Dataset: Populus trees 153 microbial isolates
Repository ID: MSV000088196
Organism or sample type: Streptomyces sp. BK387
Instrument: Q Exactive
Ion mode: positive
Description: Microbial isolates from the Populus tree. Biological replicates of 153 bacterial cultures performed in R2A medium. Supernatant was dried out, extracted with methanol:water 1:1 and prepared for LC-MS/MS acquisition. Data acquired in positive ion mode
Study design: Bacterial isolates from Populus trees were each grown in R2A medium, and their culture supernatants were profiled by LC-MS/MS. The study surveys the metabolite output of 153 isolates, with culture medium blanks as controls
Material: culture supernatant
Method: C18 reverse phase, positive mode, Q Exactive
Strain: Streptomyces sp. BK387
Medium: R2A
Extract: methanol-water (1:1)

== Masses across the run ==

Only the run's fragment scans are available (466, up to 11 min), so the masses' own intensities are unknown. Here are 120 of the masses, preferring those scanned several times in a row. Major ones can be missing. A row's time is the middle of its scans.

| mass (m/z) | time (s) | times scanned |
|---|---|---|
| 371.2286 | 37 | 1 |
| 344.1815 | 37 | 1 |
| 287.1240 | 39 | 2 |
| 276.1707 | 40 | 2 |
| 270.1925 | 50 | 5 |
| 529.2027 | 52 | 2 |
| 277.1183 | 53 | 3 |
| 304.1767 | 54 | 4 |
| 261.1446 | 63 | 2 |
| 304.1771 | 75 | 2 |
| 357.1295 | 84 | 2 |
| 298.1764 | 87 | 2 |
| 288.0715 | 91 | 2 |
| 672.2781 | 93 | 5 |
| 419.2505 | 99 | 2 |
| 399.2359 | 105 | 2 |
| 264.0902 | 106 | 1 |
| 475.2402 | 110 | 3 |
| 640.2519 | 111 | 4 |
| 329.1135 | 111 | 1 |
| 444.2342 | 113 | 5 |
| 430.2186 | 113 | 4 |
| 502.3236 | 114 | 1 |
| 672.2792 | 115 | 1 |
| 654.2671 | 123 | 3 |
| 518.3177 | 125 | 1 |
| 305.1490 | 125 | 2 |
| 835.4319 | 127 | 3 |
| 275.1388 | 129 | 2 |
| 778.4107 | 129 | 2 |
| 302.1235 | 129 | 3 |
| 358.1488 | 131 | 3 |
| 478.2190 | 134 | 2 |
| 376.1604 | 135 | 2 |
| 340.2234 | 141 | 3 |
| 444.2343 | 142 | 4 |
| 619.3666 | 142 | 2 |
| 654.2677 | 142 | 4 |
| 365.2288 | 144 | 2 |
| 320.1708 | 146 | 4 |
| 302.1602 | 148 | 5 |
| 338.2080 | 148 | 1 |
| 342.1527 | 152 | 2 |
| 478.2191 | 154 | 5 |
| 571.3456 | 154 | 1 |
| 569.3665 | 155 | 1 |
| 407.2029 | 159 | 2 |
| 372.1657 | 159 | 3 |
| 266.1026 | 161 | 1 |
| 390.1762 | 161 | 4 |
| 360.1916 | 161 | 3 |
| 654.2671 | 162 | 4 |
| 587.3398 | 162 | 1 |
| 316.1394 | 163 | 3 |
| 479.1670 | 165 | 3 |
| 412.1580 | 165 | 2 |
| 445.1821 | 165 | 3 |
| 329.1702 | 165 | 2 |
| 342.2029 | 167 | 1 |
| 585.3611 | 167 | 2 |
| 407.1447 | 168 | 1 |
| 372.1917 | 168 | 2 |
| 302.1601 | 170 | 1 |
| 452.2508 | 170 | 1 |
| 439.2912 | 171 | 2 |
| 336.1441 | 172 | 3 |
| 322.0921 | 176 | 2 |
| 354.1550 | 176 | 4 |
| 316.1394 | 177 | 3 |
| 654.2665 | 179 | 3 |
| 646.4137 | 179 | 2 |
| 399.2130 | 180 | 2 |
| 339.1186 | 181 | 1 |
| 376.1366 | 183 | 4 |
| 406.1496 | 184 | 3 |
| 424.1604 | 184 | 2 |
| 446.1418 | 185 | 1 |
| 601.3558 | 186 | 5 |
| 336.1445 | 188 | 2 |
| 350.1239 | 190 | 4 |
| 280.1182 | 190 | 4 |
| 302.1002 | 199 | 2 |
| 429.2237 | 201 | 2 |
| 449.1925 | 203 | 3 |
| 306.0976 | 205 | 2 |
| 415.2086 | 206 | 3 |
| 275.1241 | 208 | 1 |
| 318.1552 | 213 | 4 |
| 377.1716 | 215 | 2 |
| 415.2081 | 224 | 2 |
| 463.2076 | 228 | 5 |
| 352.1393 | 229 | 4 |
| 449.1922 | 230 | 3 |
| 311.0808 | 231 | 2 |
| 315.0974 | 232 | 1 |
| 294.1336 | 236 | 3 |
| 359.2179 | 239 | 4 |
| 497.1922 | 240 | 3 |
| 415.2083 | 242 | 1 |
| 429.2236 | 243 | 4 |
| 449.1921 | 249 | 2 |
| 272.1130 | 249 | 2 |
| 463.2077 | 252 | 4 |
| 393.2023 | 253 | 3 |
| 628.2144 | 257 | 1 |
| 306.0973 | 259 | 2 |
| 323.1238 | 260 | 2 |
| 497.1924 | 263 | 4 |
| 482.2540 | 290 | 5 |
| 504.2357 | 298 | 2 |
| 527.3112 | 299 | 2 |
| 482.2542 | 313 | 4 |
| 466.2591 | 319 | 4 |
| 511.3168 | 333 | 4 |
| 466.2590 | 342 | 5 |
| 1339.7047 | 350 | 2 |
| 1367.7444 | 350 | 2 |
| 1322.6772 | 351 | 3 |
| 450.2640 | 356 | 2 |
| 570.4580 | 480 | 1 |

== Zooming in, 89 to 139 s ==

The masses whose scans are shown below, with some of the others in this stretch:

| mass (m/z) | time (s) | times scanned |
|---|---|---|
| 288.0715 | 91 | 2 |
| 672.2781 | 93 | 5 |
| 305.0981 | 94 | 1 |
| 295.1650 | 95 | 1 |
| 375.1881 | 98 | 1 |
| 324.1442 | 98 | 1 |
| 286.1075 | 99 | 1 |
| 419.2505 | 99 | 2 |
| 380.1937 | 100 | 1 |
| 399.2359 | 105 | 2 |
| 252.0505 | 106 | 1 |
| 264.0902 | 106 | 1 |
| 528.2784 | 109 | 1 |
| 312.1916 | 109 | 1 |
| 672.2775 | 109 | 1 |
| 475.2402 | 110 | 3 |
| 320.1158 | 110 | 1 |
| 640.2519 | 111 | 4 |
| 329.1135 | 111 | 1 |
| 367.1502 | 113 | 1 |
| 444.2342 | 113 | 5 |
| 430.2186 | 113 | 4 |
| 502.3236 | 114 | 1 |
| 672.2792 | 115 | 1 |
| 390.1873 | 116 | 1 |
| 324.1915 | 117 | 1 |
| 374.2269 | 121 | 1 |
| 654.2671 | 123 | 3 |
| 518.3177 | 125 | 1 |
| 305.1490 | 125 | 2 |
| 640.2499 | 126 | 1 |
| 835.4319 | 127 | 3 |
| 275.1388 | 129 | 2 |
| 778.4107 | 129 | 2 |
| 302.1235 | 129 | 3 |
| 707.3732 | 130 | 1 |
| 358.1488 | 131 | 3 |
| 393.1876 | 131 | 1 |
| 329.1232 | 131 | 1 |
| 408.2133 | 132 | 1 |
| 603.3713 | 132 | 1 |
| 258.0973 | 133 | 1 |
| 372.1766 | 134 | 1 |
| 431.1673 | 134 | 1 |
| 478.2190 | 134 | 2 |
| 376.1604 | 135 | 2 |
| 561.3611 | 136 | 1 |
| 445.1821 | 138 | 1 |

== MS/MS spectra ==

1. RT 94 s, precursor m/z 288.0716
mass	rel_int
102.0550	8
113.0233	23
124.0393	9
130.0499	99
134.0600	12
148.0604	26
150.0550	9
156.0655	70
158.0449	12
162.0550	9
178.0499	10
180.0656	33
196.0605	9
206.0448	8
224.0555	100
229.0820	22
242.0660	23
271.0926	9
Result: Composition C11H14NO8+; not identified further. Estimated probability 1.00. Class: Carboxylic acids and derivatives.
Annotated peaks:
102.0550 = C4H8NO2+
113.0233 = C5H5O3+
124.0393 = C6H6NO2+
130.0499 = C5H8NO3+
134.0600 = C8H8NO+
148.0604 = C5H10NO4+
150.0550 = C8H8NO2+
156.0655 = C7H10NO3+
158.0449 = C6H8NO4+
162.0550 = C9H8NO2+
178.0499 = C9H8NO3+
180.0656 = C9H10NO3+
196.0605 = C9H10NO4+ (C2H4O4 lost)
206.0448 = C10H8NO4+
224.0555 = C10H10NO5+ (CH2O2 + H2O lost)
242.0660 = C10H12NO6+ (CH2O2 lost)

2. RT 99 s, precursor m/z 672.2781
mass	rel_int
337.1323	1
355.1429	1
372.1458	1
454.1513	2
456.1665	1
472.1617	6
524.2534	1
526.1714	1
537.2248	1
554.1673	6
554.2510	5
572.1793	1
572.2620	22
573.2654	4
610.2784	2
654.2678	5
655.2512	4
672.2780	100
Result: Ion C31H39FN7O9+; neutral C31H38FN7O9, RDBE 16; structure open.
Annotated peaks:
554.1673 = C26H25FN5O8+
572.1793 = C26H27FN5O9+
610.2784 = C30H37FN7O6+ (CH2O3 lost)
654.2678 = C31H37FN7O8+ (H2O lost)
655.2512 = C31H36FN6O9+ (NH3 lost)
672.2780 = precursor

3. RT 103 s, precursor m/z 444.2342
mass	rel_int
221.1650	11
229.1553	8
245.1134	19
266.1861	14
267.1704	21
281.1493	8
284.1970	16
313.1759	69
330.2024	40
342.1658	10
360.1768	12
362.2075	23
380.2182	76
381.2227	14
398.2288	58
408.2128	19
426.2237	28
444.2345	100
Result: Likely formula C20H33N3O8 ([M+H]+, ion C20H34N3O8+). Estimated probability 0.90.
Annotated peaks:
221.1650 = C13H21N2O+
229.1553 = C11H21N2O3+
245.1134 = C10H17N2O5+
266.1861 = C14H24N3O2+
267.1704 = C14H23N2O3+
281.1493 = C14H21N2O4+
284.1970 = C14H26N3O3+
313.1759 = C15H25N2O5+
330.2024 = C15H28N3O5+
342.1658 = C15H24N3O6+
360.1768 = C15H26N3O7+ (C5H8O lost)
362.2075 = C19H28N3O4+
380.2182 = C19H30N3O5+ (CH2O2 + H2O lost)
398.2288 = C19H32N3O6+ (CH2O2 lost)
408.2128 = C20H30N3O6+ (2 H2O lost)
426.2237 = C20H32N3O7+ (H2O lost)
444.2345 = precursor

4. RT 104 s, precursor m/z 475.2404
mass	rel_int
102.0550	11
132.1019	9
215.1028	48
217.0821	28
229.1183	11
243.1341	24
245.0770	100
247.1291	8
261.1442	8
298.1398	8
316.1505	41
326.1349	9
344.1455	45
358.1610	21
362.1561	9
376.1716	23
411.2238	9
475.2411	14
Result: Likely formula C20H34N4O9 ([M+H]+, ion C20H35N4O9+). Estimated probability 0.99. Class: Polypeptides.
Annotated peaks:
102.0550 = C4H8NO2+
132.1019 = C6H14NO2+
215.1028 = C9H15N2O4+
217.0821 = C8H13N2O5+
229.1183 = C10H17N2O4+
243.1341 = C11H19N2O4+
245.0770 = C9H13N2O6+
247.1291 = C10H19N2O5+
261.1442 = C11H21N2O5+
298.1398 = C13H20N3O5+
316.1505 = C13H22N3O6+
326.1349 = C14H20N3O6+
344.1455 = C14H22N3O7+
358.1610 = C15H24N3O7+
362.1561 = C14H24N3O8+
376.1716 = C15H26N3O8+ (C5H9NO lost)
411.2238 = C19H31N4O6+ (CH2O2 + H2O lost)
475.2411 = precursor

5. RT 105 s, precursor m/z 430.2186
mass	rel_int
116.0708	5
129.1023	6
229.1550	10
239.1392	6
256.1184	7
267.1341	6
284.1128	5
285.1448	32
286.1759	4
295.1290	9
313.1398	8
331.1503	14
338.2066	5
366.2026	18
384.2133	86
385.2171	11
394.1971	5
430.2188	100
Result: Likely formula C19H31N3O8 ([M+H]+, ion C19H32N3O8+). Estimated probability 0.95. Class: Carboxylic acids and derivatives.
Annotated peaks:
116.0708 = C5H10NO2+
129.1023 = C6H13N2O+
229.1550 = C11H21N2O3+
239.1392 = C12H19N2O3+
256.1184 = C12H18NO5+
267.1341 = C13H19N2O4+
284.1128 = C13H18NO6+
285.1448 = C13H21N2O5+
286.1759 = C13H24N3O4+
295.1290 = C14H19N2O5+
313.1398 = C14H21N2O6+
331.1503 = C14H23N2O7+ (C5H9NO lost)
338.2066 = C17H28N3O4+ (C2H4O4 lost)
366.2026 = C18H28N3O5+ (CH2O2 + H2O lost)
384.2133 = C18H30N3O6+ (CH2O2 lost)
394.1971 = C19H28N3O6+ (2 H2O lost)
430.2188 = precursor

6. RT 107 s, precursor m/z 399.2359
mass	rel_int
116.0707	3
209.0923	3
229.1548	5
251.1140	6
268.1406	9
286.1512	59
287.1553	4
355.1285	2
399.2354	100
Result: Likely formula C17H30N6O5 ([M+H]+, ion C17H31N6O5+). Estimated probability 0.96.
Annotated peaks:
116.0707 = C5H10NO2+
209.0923 = C10H13N2O3+
229.1548 = C11H21N2O3+
251.1140 = C11H15N4O3+
268.1406 = C11H18N5O3+
286.1512 = C11H20N5O4+
399.2354 = precursor

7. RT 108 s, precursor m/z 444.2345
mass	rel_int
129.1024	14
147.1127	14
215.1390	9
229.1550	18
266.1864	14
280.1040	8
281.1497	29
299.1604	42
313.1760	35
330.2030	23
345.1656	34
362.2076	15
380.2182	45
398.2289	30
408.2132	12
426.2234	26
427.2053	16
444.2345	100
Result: Likely formula C20H33N3O8 ([M+H]+, ion C20H34N3O8+). Estimated probability 0.84. Class: Carboxylic acids and derivatives.
Annotated peaks:
129.1024 = C6H13N2O+
147.1127 = C6H15N2O2+
215.1390 = C10H19N2O3+
229.1550 = C11H21N2O3+
266.1864 = C14H24N3O2+
280.1040 = C10H18NO8+
281.1497 = C14H21N2O4+
299.1604 = C14H23N2O5+
313.1760 = C15H25N2O5+
330.2030 = C15H28N3O5+
345.1656 = C15H25N2O7+ (C5H9NO lost)
362.2076 = C19H28N3O4+
380.2182 = C19H30N3O5+ (CH2O2 + H2O lost)
398.2289 = C19H32N3O6+ (CH2O2 lost)
408.2132 = C20H30N3O6+ (2 H2O lost)
426.2234 = C20H32N3O7+ (H2O lost)
444.2345 = precursor

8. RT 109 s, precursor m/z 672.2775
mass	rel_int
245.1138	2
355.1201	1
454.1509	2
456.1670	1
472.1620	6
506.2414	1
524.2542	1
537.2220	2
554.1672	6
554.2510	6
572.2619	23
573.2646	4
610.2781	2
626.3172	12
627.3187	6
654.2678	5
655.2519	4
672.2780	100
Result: Mass differences fit NH3 to 655.2519, H2O to 654.2678.

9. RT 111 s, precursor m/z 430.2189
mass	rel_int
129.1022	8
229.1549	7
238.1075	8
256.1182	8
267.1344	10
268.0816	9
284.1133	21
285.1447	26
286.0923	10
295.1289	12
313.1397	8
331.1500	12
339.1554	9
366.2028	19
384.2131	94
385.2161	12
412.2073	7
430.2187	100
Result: Likely formula C19H31N3O8 ([M+H]+, ion C19H32N3O8+). Estimated probability 0.96. Class: Carboxylic acids and derivatives.
Annotated peaks:
129.1022 = C6H13N2O+
229.1549 = C11H21N2O3+
238.1075 = C12H16NO4+
256.1182 = C12H18NO5+
267.1344 = C13H19N2O4+
268.0816 = C12H14NO6+
284.1133 = C13H18NO6+
285.1447 = C13H21N2O5+
286.0923 = C12H16NO7+
295.1289 = C14H19N2O5+
313.1397 = C14H21N2O6+
331.1500 = C14H23N2O7+ (C5H9NO lost)
339.1554 = C16H23N2O6+ (C3H9NO2 lost)
366.2028 = C18H28N3O5+ (CH2O2 + H2O lost)
384.2131 = C18H30N3O6+ (CH2O2 lost)
412.2073 = C19H30N3O7+ (H2O lost)
430.2187 = precursor

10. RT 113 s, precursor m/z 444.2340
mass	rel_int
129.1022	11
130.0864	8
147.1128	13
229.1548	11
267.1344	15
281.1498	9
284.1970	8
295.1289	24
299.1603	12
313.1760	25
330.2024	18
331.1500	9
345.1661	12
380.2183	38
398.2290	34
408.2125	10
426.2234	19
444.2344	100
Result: Likely formula C20H33N3O8 ([M+H]+, ion C20H34N3O8+). Estimated probability 0.93.
Annotated peaks:
129.1022 = C6H13N2O+
130.0864 = C6H12NO2+
147.1128 = C6H15N2O2+
229.1548 = C11H21N2O3+
267.1344 = C13H19N2O4+
281.1498 = C14H21N2O4+
284.1970 = C14H26N3O3+
295.1289 = C14H19N2O5+
299.1603 = C14H23N2O5+
313.1760 = C15H25N2O5+
330.2024 = C15H28N3O5+
331.1500 = C14H23N2O7+
345.1661 = C15H25N2O7+ (C5H9NO lost)
380.2183 = C19H30N3O5+ (CH2O2 + H2O lost)
398.2290 = C19H32N3O6+ (CH2O2 lost)
408.2125 = C20H30N3O6+ (2 H2O lost)
426.2234 = C20H32N3O7+ (H2O lost)
444.2344 = precursor

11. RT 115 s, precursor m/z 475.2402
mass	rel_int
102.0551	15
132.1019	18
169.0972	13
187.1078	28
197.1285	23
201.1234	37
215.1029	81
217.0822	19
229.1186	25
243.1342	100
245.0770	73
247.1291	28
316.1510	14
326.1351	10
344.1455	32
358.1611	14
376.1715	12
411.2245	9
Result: Likely formula C20H34N4O9 ([M+H]+, ion C20H35N4O9+). Estimated probability 0.98. Class: Polypeptides.
Annotated peaks:
102.0551 = C4H8NO2+
132.1019 = C6H14NO2+
169.0972 = C8H13N2O2+
187.1078 = C8H15N2O3+
197.1285 = C10H17N2O2+
201.1234 = C9H17N2O3+
215.1029 = C9H15N2O4+
217.0822 = C8H13N2O5+
229.1186 = C10H17N2O4+
243.1342 = C11H19N2O4+
245.0770 = C9H13N2O6+
247.1291 = C10H19N2O5+
316.1510 = C13H22N3O6+
326.1351 = C14H20N3O6+
344.1455 = C14H22N3O7+
358.1611 = C15H24N3O7+
376.1715 = C15H26N3O8+ (C5H9NO lost)
411.2245 = C19H31N4O6+ (CH2O2 + H2O lost)

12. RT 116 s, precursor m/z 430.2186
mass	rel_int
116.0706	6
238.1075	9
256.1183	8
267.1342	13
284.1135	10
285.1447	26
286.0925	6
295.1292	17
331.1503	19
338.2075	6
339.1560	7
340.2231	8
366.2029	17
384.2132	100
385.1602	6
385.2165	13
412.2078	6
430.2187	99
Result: Likely formula C19H31N3O8 ([M+H]+, ion C19H32N3O8+). Estimated probability 0.97. Class: Carboxylic acids and derivatives.
Annotated peaks:
116.0706 = C5H10NO2+
238.1075 = C12H16NO4+
256.1183 = C12H18NO5+
267.1342 = C13H19N2O4+
284.1135 = C13H18NO6+
285.1447 = C13H21N2O5+
286.0925 = C12H16NO7+
295.1292 = C14H19N2O5+
331.1503 = C14H23N2O7+ (C5H9NO lost)
338.2075 = C17H28N3O4+ (C2H4O4 lost)
339.1560 = C16H23N2O6+ (C3H9NO2 lost)
340.2231 = C17H30N3O4+ (C2H2O4 lost)
366.2029 = C18H28N3O5+ (CH2O2 + H2O lost)
384.2132 = C18H30N3O6+ (CH2O2 lost)
385.1602 = C17H25N2O8+ (C2H7N lost)
412.2078 = C19H30N3O7+ (H2O lost)
430.2187 = precursor

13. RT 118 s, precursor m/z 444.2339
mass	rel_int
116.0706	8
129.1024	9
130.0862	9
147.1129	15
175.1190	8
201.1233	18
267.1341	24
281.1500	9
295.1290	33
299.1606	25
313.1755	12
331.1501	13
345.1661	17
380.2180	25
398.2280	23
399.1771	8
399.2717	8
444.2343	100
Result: Likely formula C20H33N3O8 ([M+H]+, ion C20H34N3O8+). Estimated probability 0.85.
Annotated peaks:
116.0706 = C5H10NO2+
129.1024 = C6H13N2O+
130.0862 = C6H12NO2+
147.1129 = C6H15N2O2+
201.1233 = C9H17N2O3+
267.1341 = C13H19N2O4+
281.1500 = C14H21N2O4+
295.1290 = C14H19N2O5+
299.1606 = C14H23N2O5+
313.1755 = C15H25N2O5+
331.1501 = C14H23N2O7+
345.1661 = C15H25N2O7+ (C5H9NO lost)
380.2180 = C19H30N3O5+ (CH2O2 + H2O lost)
398.2280 = C19H32N3O6+ (CH2O2 lost)
399.1771 = C18H27N2O8+ (C2H7N lost)
444.2343 = precursor

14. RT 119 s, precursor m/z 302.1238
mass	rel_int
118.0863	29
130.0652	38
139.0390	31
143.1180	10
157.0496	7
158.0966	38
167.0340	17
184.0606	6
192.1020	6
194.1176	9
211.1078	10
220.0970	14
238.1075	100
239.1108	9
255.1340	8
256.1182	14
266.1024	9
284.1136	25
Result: Likely formula C13H19NO7 ([M+H]+, ion C13H20NO7+). Estimated probability 0.89.
Annotated peaks:
118.0863 = C5H12NO2+
130.0652 = C9H8N+
139.0390 = C7H7O3+
157.0496 = C7H9O4+
158.0966 = C11H12N+
167.0340 = C8H7O4+
184.0606 = C8H10NO4+
192.1020 = C11H14NO2+
194.1176 = C11H16NO2+
220.0970 = C12H14NO3+
238.1075 = C12H16NO4+ (CH2O2 + H2O lost)
256.1182 = C12H18NO5+ (CH2O2 lost)
266.1024 = C13H16NO5+ (2 H2O lost)
284.1136 = C13H18NO6+ (H2O lost)

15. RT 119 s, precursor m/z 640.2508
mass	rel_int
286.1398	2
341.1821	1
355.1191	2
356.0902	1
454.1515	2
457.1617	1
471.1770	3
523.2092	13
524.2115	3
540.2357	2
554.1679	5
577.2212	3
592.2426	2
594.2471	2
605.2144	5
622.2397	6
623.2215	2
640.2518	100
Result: Mass differences fit H2O to 622.2397, H2O + NH3 to 605.2144, CH2O2 to 594.2471. Ranked ion formulas (unconfirmed): C32H38N3O11+ 0.56; C33H42N3O6S2+ 0.26. The first would be C32H37N3O11 as [M+H]+. Assuming C32H38N3O11+: assigned ions: 622.2397 C32H36N3O10+, 605.2144 C32H33N2O10+, 594.2471 C31H36N3O9+, 554.1679 C28H28NO11+, 540.2357 C28H34N3O8+, 523.2092 C28H31N2O8+, 471.1770 C24H27N2O8+, 457.1617 C23H25N2O8+, 454.1515 C24H24NO8+, 355.1191 C20H19O6+, 341.1821 C14H29O9+, 286.1398 C12H20N3O5+.

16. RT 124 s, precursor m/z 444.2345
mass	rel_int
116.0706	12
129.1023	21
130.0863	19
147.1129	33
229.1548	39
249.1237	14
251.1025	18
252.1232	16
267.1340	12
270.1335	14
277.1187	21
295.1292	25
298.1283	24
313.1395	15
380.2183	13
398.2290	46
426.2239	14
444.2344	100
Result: Likely formula C20H33N3O8 ([M+H]+, ion C20H34N3O8+). Estimated probability 0.86. Class: Carboxylic acids and derivatives.
Annotated peaks:
116.0706 = C5H10NO2+
129.1023 = C6H13N2O+
130.0863 = C6H12NO2+
147.1129 = C6H15N2O2+
229.1548 = C11H21N2O3+
249.1237 = C13H17N2O3+
251.1025 = C12H15N2O4+
252.1232 = C13H18NO4+
267.1340 = C13H19N2O4+
270.1335 = C13H20NO5+
295.1292 = C14H19N2O5+
298.1283 = C14H20NO6+
313.1395 = C14H21N2O6+
380.2183 = C19H30N3O5+ (CH2O2 + H2O lost)
398.2290 = C19H32N3O6+ (CH2O2 lost)
426.2239 = C20H32N3O7+ (H2O lost)
444.2344 = precursor

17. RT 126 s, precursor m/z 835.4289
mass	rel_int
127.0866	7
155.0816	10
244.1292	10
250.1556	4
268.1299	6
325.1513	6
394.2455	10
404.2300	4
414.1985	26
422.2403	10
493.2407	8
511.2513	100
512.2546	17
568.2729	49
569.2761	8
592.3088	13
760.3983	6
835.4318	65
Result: Tentative composition C37H59N10O12+. Estimated probability 0.75.
Annotated peaks:
127.0866 = C6H11N2O+
155.0816 = C7H11N2O2+
244.1292 = C10H18N3O4+
250.1556 = C13H20N3O2+
568.2729 = C24H38N7O9+
760.3983 = C35H54N9O10+ (C2H5NO2 lost)
835.4318 = precursor

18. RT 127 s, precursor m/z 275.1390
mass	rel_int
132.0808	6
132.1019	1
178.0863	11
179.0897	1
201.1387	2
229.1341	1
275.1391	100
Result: Composition C15H19N2O3+; not identified further. Estimated probability 0.99.
Annotated peaks:
132.0808 = C9H10N+
132.1019 = C6H14NO2+
178.0863 = C10H12NO2+ (C5H7NO lost)
201.1387 = C13H17N2+ (C2H2O3 lost)
229.1341 = C14H17N2O+ (CH2O2 lost)
275.1391 = precursor

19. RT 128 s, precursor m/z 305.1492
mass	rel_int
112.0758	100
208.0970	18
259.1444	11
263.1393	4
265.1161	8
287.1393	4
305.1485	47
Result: Likely formula C16H20N2O4 ([M+H]+, ion C16H21N2O4+). Estimated probability 0.96. Class: Carboxylic acids and derivatives.
Annotated peaks:
112.0758 = C6H10NO+
208.0970 = C11H14NO3+ (C5H7NO lost)
259.1444 = C15H19N2O2+ (CH2O2 lost)
263.1393 = C14H19N2O3+ (C2H2O lost)
287.1393 = C16H19N2O3+ (H2O lost)
305.1485 = precursor
Structure candidates for C16H20N2O4 [M+H]+, most likely first:
0.23 CC(=O)N1CCCC1C(=O)NC(Cc1ccccc1)C(=O)O
0.04 CC(=O)NC(Cc1ccccc1)C(=O)N1CCCC1C(=O)O
0.73 other

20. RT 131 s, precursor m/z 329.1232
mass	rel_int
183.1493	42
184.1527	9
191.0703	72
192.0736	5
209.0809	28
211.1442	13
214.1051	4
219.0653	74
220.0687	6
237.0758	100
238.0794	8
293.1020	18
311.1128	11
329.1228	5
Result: Likely formula C15H20O8 ([M+H]+, ion C15H21O8+). Estimated probability 0.78.
Annotated peaks:
191.0703 = C11H11O3+
209.0809 = C11H13O4+
219.0653 = C12H11O4+
237.0758 = C12H13O5+ (C3H8O3 lost)
293.1020 = C15H17O6+ (2 H2O lost)
311.1128 = C15H19O7+ (H2O lost)
329.1228 = precursor

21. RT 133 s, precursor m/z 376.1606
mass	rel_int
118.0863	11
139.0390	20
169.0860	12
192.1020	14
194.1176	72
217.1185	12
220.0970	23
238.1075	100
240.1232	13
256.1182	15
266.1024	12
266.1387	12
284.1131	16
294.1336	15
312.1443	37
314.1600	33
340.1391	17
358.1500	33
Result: Composition C16H26NO9+; not identified further. Estimated probability 0.99. Class: Carboxylic acids and derivatives.
Annotated peaks:
118.0863 = C5H12NO2+
139.0390 = C7H7O3+
169.0860 = C9H13O3+
192.1020 = C11H14NO2+
194.1176 = C11H16NO2+
238.1075 = C12H16NO4+
240.1232 = C12H18NO4+
256.1182 = C12H18NO5+
266.1024 = C13H16NO5+
266.1387 = C14H20NO4+
284.1131 = C13H18NO6+ (C3H8O3 lost)
294.1336 = C15H20NO5+
312.1443 = C15H22NO6+ (CH2O2 + H2O lost)
314.1600 = C15H24NO6+ (CH2O3 lost)
340.1391 = C16H22NO7+ (2 H2O lost)
358.1500 = C16H24NO8+ (H2O lost)

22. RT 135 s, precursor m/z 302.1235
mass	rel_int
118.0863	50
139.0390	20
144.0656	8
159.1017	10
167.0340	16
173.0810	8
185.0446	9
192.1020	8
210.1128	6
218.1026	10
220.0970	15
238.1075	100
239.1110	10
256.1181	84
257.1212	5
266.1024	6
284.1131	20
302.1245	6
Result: Likely formula C13H19NO7 ([M+H]+, ion C13H20NO7+). Estimated probability 0.98.
Annotated peaks:
118.0863 = C5H12NO2+
139.0390 = C7H7O3+
144.0656 = C6H10NO3+
159.1017 = C8H15O3+
167.0340 = C8H7O4+
173.0810 = C8H13O4+
185.0446 = C8H9O5+
192.1020 = C11H14NO2+
210.1128 = C11H16NO3+ (C2H4O4 lost)
218.1026 = C9H16NO5+ (C4H4O2 lost)
220.0970 = C12H14NO3+
238.1075 = C12H16NO4+ (CH2O2 + H2O lost)
256.1181 = C12H18NO5+ (CH2O2 lost)
266.1024 = C13H16NO5+ (2 H2O lost)
284.1131 = C13H18NO6+ (H2O lost)
302.1245 = precursor

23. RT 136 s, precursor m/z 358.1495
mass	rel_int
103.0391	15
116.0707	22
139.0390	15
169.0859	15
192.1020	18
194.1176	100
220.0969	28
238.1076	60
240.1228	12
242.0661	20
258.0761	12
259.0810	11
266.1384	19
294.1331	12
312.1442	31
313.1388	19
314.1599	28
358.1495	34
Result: Composition C16H24NO8+; not identified further. Estimated probability 1.00.
Annotated peaks:
103.0391 = C4H7O3+
116.0707 = C5H10NO2+
139.0390 = C7H7O3+
169.0859 = C9H13O3+
192.1020 = C11H14NO2+
194.1176 = C11H16NO2+
220.0969 = C12H14NO3+
238.1076 = C12H16NO4+
240.1228 = C12H18NO4+
242.0661 = C10H12NO6+
258.0761 = C14H12NO4+
259.0810 = C11H15O7+ (C5H9NO lost)
266.1384 = C14H20NO4+ (C2H4O4 lost)
294.1331 = C15H20NO5+ (CH2O2 + H2O lost)
312.1442 = C15H22NO6+ (CH2O2 lost)
314.1599 = C15H24NO6+ (CO2 lost)
358.1495 = precursor

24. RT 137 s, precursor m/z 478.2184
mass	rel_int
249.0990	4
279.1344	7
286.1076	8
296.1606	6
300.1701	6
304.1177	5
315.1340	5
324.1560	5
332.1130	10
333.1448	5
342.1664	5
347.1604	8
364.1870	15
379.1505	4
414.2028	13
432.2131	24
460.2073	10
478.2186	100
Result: Likely formula C23H31N3O8 ([M+H]+, ion C23H32N3O8+). Estimated probability 0.96. Class: Carboxylic acids and derivatives.
Annotated peaks:
249.0990 = C13H15NO4+•
279.1344 = C14H19N2O4+
286.1076 = C16H16NO4+
296.1606 = C14H22N3O4+
300.1701 = C17H22N3O2+
304.1177 = C16H18NO5+
315.1340 = C17H19N2O4+
324.1560 = C15H22N3O5+
332.1130 = C17H18NO6+
333.1448 = C17H21N2O5+
342.1664 = C15H24N3O6+
347.1604 = C18H23N2O5+
364.1870 = C18H26N3O5+
379.1505 = C18H23N2O7+ (C5H9NO lost)
414.2028 = C22H28N3O5+ (CH2O2 + H2O lost)
432.2131 = C22H30N3O6+ (CH2O2 lost)
460.2073 = C23H30N3O7+ (H2O lost)
478.2186 = precursor

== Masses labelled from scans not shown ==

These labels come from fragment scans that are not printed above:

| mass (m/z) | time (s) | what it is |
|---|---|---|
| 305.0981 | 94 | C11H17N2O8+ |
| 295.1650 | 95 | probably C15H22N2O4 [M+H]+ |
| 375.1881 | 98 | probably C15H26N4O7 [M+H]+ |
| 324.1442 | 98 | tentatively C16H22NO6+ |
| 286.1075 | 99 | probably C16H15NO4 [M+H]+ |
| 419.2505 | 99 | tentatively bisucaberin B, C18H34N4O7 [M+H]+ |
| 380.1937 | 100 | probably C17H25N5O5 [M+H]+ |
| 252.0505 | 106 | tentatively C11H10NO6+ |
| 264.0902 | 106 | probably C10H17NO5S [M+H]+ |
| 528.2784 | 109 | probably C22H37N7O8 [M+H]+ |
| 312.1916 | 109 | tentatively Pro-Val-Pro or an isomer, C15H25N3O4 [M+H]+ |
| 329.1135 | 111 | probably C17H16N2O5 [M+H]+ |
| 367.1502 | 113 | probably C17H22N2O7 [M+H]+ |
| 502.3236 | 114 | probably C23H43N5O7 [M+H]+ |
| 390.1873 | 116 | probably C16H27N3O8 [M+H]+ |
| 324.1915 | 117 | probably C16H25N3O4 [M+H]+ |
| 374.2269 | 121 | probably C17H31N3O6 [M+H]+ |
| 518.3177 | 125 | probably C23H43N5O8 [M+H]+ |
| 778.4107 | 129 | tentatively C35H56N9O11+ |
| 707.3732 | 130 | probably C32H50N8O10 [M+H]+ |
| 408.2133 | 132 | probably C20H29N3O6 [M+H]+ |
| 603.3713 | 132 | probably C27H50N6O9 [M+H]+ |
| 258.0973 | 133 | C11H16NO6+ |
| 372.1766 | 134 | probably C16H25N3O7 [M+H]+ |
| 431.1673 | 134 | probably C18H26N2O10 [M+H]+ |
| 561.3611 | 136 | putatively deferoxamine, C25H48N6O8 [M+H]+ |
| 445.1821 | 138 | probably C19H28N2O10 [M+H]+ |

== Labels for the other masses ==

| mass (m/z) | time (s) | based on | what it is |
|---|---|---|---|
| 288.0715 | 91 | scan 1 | C11H14NO8+ |
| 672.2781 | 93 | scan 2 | C31H39FN7O9+ |
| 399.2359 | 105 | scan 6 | probably C17H30N6O5 [M+H]+ |
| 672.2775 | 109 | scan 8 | unknown |
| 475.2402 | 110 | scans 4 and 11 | probably C20H34N4O9 [M+H]+ |
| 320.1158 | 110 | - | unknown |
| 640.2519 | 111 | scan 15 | unknown |
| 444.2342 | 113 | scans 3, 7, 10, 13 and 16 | probably C20H33N3O8 [M+H]+ |
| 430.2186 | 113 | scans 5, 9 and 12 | probably C19H31N3O8 [M+H]+ |
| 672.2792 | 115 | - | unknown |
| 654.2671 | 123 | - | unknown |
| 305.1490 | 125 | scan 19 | probably C16H20N2O4 [M+H]+ |
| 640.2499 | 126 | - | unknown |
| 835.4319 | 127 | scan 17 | tentatively C37H59N10O12+ |
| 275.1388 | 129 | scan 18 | C15H19N2O3+ |
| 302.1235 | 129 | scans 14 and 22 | probably C13H19NO7 [M+H]+ |
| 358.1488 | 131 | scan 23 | C16H24NO8+ |
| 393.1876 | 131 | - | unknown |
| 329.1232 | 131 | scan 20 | probably C15H20O8 [M+H]+ |
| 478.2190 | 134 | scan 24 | probably C23H31N3O8 [M+H]+ |
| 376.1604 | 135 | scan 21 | C16H26NO9+ |